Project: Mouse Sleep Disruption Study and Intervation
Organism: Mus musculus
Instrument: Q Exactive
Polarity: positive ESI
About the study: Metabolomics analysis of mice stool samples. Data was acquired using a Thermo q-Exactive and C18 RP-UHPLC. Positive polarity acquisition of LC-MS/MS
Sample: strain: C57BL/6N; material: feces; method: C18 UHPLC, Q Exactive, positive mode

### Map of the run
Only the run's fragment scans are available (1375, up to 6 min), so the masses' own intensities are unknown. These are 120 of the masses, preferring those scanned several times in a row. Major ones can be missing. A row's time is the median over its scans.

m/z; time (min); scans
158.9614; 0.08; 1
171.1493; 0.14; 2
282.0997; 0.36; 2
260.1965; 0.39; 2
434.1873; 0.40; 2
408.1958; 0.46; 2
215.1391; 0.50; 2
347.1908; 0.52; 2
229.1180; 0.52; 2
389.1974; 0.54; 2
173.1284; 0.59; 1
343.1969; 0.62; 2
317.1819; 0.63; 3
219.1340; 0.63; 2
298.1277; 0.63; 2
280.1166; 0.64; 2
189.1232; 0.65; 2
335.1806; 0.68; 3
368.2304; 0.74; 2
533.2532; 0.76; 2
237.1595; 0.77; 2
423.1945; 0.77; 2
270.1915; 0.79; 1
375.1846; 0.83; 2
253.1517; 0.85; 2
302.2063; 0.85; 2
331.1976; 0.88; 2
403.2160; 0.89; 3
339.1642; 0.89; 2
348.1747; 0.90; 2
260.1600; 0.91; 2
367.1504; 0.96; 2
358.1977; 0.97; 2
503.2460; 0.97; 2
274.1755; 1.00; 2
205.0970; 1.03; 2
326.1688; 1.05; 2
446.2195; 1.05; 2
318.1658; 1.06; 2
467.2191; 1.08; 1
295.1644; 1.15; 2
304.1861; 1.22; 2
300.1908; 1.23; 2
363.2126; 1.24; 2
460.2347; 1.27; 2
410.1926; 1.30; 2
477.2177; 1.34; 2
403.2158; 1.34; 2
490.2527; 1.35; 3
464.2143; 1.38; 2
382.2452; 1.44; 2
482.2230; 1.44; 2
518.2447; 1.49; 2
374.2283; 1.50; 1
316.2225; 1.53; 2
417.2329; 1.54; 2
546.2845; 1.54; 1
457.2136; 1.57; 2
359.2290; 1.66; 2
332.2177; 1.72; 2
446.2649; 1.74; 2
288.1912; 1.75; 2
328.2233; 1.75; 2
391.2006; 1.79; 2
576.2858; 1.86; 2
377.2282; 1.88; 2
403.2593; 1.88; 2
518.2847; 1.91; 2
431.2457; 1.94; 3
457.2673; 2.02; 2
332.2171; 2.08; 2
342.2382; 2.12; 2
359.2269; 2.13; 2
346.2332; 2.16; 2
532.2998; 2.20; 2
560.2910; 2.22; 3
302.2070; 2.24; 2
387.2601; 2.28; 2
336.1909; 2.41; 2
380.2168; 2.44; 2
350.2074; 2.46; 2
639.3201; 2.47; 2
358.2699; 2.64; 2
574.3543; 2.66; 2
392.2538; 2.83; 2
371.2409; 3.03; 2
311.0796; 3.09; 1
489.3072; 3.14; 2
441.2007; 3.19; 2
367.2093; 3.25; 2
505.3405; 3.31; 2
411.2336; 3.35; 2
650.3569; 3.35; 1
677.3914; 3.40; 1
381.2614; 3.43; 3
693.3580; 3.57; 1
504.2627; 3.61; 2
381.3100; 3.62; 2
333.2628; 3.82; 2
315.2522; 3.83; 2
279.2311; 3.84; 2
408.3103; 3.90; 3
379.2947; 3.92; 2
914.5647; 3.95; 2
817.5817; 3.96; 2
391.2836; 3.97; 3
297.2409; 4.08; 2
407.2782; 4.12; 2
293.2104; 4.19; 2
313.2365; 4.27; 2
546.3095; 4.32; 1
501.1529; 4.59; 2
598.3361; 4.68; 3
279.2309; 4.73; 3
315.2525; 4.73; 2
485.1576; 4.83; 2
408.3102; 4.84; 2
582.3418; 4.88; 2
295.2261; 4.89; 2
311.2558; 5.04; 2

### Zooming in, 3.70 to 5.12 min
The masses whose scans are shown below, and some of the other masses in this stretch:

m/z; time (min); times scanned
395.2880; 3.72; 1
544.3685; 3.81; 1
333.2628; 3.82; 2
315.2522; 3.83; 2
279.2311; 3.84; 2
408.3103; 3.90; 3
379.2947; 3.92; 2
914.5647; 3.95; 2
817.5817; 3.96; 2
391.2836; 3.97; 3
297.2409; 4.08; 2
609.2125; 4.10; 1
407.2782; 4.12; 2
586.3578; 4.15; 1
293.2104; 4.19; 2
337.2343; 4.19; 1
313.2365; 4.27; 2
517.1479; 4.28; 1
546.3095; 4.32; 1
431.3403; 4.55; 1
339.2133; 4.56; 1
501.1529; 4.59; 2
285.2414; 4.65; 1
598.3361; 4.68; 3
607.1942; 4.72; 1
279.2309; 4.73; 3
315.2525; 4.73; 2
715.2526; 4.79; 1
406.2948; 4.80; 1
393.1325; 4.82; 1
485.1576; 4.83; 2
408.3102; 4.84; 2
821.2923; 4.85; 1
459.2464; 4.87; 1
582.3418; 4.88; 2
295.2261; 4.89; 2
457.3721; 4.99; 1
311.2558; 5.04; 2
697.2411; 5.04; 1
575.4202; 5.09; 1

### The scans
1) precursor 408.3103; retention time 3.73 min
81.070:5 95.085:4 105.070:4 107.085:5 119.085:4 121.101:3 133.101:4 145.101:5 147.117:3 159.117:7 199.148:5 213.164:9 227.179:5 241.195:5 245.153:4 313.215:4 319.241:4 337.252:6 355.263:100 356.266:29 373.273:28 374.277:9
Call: [M+NH4]+ of C24H38O4; a weak lead is 7alpha-hydroxy-3-oxo-5beta-cholan-24-oate, CC(CCC(=O)O)C1CCC2C3C(O)CC4CC(=O)CCC4(C)C3CCC12C or something close to it. Confidence 0.69.
Annotated peaks: 81.070 C6H9+; 105.070 C8H9+; 107.085 C8H11+; 119.085 C9H11+; 145.101 C11H13+; 159.117 C12H15+; 199.148 C15H19+; 213.164 C16H21+; 319.241 C24H31+; 337.252 C24H33O+; 355.263 C24H35O2+; 373.273 C24H37O3+

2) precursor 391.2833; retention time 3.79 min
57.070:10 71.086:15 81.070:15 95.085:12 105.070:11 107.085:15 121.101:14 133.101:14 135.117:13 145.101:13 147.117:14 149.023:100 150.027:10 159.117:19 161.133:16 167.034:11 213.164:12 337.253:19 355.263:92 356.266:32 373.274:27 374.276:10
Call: Comes out with scan 1, and the two masses fit one molecule, C24H38O4, as [M+NH4]+ there and [M+H]+ here. That would make the ion C24H39O4+.
Annotated peaks: 57.070 C4H9+; 71.086 C5H11+; 81.070 C6H9+; 95.085 C7H11+; 105.070 C8H9+; 107.085 C8H11+; 121.101 C9H13+; 133.101 C10H13+; 135.117 C10H15+; 145.101 C11H13+; 147.117 C11H15+; 149.023 C8H5O3+; 159.117 C12H15+; 161.133 C12H17+; 167.034 C8H7O4+; 213.164 C16H21+; 337.253 C24H33O+; 355.263 C24H35O2+; 373.274 C24H37O3+
Possible structures (probability): 3alpha,12beta-Dihydroxy-5beta-chol-9(11)-en-24-oic Acid, CC(CCC(=O)O)C1CCC2C3CCC4CC(O)CCC4(C)C3=CC(O)C12C as [M+H]+ 0.14; 3beta-Hydroxy-11-oxo-5beta-cholan-24-oic Acid, CC(CCC(=O)O)C1CCC2C3CCC4CC(O)CCC4(C)C3C(=O)CC12C as [M+H]+ 0.04; CC(CCC(=O)O)C1CCC2C3C(O)CC4CC(O)CCC4(C)C3C(O)CC12C as [M+H-H2O]+ 0.04; cholic acid, CC(CCC(=O)O)C1CCC2C3C(O)CC4CC(O)CCC4(C)C3CC(O)C12C as [M+H-H2O]+ 0.03; none of these 0.75

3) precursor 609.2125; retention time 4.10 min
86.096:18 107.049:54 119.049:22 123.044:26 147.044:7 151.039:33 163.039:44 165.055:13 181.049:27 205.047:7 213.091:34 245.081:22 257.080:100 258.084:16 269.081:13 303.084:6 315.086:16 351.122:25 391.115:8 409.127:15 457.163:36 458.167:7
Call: Low-mass fragments fit 107.049 C7H7O+, 86.096 C5H12N+. Commonly read as 86.096 (leucine or isoleucine immonium), though other structures fit.

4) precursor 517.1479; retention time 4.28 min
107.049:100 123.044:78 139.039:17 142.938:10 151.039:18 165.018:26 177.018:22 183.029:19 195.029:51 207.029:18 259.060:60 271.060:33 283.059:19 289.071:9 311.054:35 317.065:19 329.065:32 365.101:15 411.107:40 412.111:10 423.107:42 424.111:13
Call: Tentatively O=C1c2c(O)c(Cc3ccc(O)cc3)c(O)c(Cc3ccc(O)cc3)c2OC(c2ccc(O)c(O)c2)C1O (C29H24O9, [M+H]+). Confidence 0.67.
Annotated peaks: 107.049 C7H7O+; 123.044 C7H7O2+; 139.039 C7H7O3+; 151.039 C8H7O3+; 165.018 C8H5O4+; 177.018 C9H5O4+; 183.029 C8H7O5+; 195.029 C9H7O5+; 207.029 C10H7O5+; 259.060 C14H11O5+; 271.060 C15H11O5+; 283.059 C16H11O5+; 289.071 C15H13O6+; 311.054 C17H11O6+; 317.065 C16H13O7+; 329.065 C17H13O7+; 365.101 C21H17O6+; 411.107 C22H19O8+; 423.107 C23H19O8+
Possible structures for C29H24O9 [M+H]+ (probability): O=C1c2c(O)c(Cc3ccc(O)cc3)c(O)c(Cc3ccc(O)cc3)c2OC(c2ccc(O)c(O)c2)C1O 0.67; none of these 0.33

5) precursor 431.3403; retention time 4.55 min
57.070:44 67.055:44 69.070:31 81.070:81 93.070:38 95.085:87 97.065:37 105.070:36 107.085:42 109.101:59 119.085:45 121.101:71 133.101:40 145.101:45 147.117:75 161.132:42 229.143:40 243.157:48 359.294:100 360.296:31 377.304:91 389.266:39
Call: Low-mass fragments fit 161.132 C12H17+, 147.117 C11H15+, 145.101 C11H13+, 133.101 C10H13+, 121.101 C9H13+, 119.085 C9H11+, 109.101 C8H13+, 107.085 C8H11+, 105.070 C8H9+, 97.065 C6H9O+, 95.085 C7H11+, 93.070 C7H9+, 81.070 C6H9+, 69.070 C5H9+, 67.055 C5H7+, 57.070 C4H9+.

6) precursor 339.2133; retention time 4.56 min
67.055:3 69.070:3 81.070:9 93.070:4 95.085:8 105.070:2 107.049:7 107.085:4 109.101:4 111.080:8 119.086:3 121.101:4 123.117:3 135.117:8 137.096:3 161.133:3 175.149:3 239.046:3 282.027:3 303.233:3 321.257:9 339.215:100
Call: Low-mass fragments fit 161.133 C12H17+, 137.096 C9H13O+, 135.117 C10H15+, 123.117 C9H15+, 121.101 C9H13+, 119.086 C9H11+, 111.080 C7H11O+, 109.101 C8H13+, 107.085 C8H11+, 107.049 C7H7O+, 105.070 C8H9+, 95.085 C7H11+, 93.070 C7H9+, 81.070 C6H9+, 69.070 C5H9+, 67.055 C5H7+.

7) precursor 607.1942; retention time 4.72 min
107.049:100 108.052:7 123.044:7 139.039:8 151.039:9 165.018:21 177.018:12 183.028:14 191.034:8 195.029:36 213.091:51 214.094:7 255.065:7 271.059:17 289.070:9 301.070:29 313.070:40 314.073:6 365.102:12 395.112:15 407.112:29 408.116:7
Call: Ion C36H31O9+, likely [M+H]+ of C36H30O9; structure open. Confidence 0.78.
Annotated peaks: 107.049 C7H7O+; 123.044 C7H7O2+; 139.039 C7H7O3+; 151.039 C8H7O3+; 165.018 C8H5O4+; 177.018 C9H5O4+; 183.028 C8H7O5+; 191.034 C10H7O4+; 195.029 C9H7O5+; 213.091 C14H13O2+; 255.065 C15H11O4+; 271.059 C15H11O5+; 289.070 C15H13O6+; 301.070 C16H13O6+; 313.070 C17H13O6+; 365.102 C21H17O6+; 395.112 C22H19O7+; 407.112 C23H19O7+

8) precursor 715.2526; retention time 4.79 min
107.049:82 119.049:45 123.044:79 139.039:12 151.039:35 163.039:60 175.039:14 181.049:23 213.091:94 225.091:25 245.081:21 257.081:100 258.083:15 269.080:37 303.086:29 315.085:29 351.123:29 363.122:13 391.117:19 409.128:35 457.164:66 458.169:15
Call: Best ion formula, uncertain: C43H39O10+. Confidence 0.77.
Annotated peaks: 107.049 C7H7O+; 119.049 C8H7O+; 123.044 C7H7O2+; 139.039 C7H7O3+; 151.039 C8H7O3+; 163.039 C9H7O3+; 175.039 C10H7O3+; 181.049 C9H9O4+; 213.091 C14H13O2+; 225.091 C15H13O2+; 245.081 C14H13O4+; 257.081 C15H13O4+; 269.080 C16H13O4+; 303.086 C16H15O6+; 315.085 C17H15O6+; 351.123 C21H19O5+; 363.122 C22H19O5+; 391.117 C23H19O6+; 409.128 C23H21O7+; 457.164 C28H25O6+

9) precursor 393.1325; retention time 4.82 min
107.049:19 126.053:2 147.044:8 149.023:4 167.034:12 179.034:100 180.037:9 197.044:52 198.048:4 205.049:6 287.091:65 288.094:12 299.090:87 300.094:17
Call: Ion C23H21O6+, likely [M+H]+ of C23H20O6; structure open. Confidence 0.99.
Annotated peaks: 107.049 C7H7O+; 147.044 C9H7O2+; 149.023 C8H5O3+; 167.034 C8H7O4+; 179.034 C9H7O4+; 197.044 C9H9O5+; 205.049 C11H9O4+; 287.091 C16H15O5+; 299.090 C17H15O5+
Possible structures for C23H20O6 [M+H]+ (probability): COc1cc(O)c(Cc2ccccc2O)c(O)c1C(=O)C=Cc1ccc(O)cc1 0.17; methylphelligrin A, COc1cc2c(c(O)c1Cc1ccccc1O)C(=O)CC(c1ccc(O)cc1)O2 0.14; Methylphelligrin B, COc1cc(O)c2c(c1Cc1ccccc1O)OC(c1ccc(O)cc1)CC2=O 0.11; COc1cc(O)c(Cc2ccccc2O)c2c1C(=O)CC(c1ccc(O)cc1)O2 (in silico) 0.10; none of these 0.48

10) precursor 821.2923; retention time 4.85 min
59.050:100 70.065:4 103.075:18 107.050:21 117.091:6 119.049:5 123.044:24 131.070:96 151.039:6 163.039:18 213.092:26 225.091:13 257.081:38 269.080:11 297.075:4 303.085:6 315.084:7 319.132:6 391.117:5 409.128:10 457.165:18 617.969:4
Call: Low-mass fragments fit 131.070 C6H11O3+, 117.091 C6H13O2+, 107.050 C7H7O+, 103.075 C5H11O2+, 59.050 C3H7O+.

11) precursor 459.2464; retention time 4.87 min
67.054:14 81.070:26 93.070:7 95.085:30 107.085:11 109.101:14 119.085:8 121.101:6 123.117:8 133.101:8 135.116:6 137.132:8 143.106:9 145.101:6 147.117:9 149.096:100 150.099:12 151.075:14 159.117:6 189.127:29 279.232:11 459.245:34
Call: Low-mass fragments fit 159.117 C12H15+, 149.096 C10H13O+, 147.117 C11H15+, 145.101 C11H13+, 143.106 C8H15O2+, 137.132 C10H17+, 135.116 C10H15+, 133.101 C10H13+, 123.117 C9H15+, 121.101 C9H13+, 119.085 C9H11+, 109.101 C8H13+, 107.085 C8H11+, 95.085 C7H11+, 93.070 C7H9+, 81.070 C6H9+, 67.054 C5H7+.

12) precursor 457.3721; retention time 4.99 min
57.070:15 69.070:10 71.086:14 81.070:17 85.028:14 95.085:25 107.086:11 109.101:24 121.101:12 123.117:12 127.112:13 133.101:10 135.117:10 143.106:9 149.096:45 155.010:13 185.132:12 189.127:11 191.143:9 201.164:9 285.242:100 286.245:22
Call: Low-mass fragments fit 149.096 C10H13O+, 135.117 C10H15+, 133.101 C10H13+, 127.112 C8H15O+, 123.117 C9H15+, 121.101 C9H13+, 109.101 C8H13+, 107.086 C8H11+, 95.085 C7H11+, 85.028 C4H5O2+, 81.070 C6H9+, 71.086 C5H11+, 69.070 C5H9+, 57.070 C4H9+. Formula candidates: C27H53O3S+ 0.09.

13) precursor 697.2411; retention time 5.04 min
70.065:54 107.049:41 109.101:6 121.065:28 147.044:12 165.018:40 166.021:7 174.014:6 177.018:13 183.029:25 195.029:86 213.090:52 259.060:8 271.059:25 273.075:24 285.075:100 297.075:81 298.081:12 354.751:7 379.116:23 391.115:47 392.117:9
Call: Low-mass fragments fit 109.101 C8H13+, 107.049 C7H7O+, 70.065 C4H8N+. Commonly read as 70.065 (proline immonium), though other structures fit.

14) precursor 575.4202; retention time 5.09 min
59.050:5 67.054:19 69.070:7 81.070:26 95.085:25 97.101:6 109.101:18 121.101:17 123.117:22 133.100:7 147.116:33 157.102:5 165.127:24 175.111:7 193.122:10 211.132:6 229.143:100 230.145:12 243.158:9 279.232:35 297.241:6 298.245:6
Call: Low-mass fragments fit 165.127 C11H17O+, 157.102 C12H13+, 147.116 C11H15+, 133.100 C10H13+, 123.117 C9H15+, 121.101 C9H13+, 109.101 C8H13+, 97.101 C7H13+, 95.085 C7H11+, 81.070 C6H9+, 69.070 C5H9+, 67.054 C5H7+, 59.050 C3H7O+.

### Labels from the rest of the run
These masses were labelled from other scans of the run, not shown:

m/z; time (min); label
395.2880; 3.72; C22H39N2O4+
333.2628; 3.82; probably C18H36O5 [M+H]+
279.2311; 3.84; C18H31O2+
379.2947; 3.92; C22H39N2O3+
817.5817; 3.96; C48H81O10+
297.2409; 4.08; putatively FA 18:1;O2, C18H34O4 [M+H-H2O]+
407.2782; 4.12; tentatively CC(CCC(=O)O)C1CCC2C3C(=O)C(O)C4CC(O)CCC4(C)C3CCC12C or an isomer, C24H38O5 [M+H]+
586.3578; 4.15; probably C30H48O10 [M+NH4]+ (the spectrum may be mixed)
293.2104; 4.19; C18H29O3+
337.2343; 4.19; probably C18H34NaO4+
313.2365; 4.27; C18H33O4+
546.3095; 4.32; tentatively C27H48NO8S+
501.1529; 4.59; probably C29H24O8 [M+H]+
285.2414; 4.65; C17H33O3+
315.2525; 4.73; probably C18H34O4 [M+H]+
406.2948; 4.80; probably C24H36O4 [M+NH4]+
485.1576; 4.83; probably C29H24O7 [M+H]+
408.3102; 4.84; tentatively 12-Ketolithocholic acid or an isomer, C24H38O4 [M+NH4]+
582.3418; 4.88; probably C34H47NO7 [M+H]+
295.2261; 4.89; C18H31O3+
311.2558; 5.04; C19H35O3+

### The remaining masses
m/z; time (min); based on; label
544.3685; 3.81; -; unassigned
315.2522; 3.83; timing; probably [M+H-H2O]+ of the molecule that gives 333.2628 (C18H36O5)
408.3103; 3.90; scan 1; tentatively 7alpha-hydroxy-3-oxo-5beta-cholan-24-oate or an isomer, C24H38O4 [M+NH4]+
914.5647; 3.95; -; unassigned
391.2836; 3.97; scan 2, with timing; probably [M+H]+ of the molecule that gives 408.3103 (tentatively 7alpha-hydroxy-3-oxo-5beta-cholan-24-oate or an isomer)
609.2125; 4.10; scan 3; unassigned
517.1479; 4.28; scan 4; tentatively O=C1c2c(O)c(Cc3ccc(O)cc3)c(O)c(Cc3ccc(O)cc3)c2OC(c2ccc(O)c(O)c2)C1O, C29H24O9 [M+H]+
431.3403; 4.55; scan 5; unassigned
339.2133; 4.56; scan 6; unassigned
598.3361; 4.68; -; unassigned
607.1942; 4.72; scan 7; probably C36H30O9 [M+H]+
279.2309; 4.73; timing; probably [M+H-2H2O]+ of the molecule that gives 315.2525 (C18H34O4)
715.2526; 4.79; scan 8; tentatively C43H39O10+
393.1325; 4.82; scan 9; probably C23H20O6 [M+H]+
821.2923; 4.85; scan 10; unassigned
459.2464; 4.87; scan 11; unassigned
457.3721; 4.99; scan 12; unassigned
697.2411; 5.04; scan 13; unassigned
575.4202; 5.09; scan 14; unassigned

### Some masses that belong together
- At 3.82 min, 2 masses probably come from one molecule, C18H36O5: 333.2628 [M+H]+ and 315.2522 [M+H-H2O]+.
- At 3.90 min, 2 masses probably come from one molecule, tentatively 7alpha-hydroxy-3-oxo-5beta-cholan-24-oate or an isomer (C24H38O4): 408.3103 [M+NH4]+ and 391.2836 [M+H]+.
- At 4.73 min, 2 masses probably come from one molecule, C18H34O4: 315.2525 [M+H]+ and 279.2309 [M+H-2H2O]+.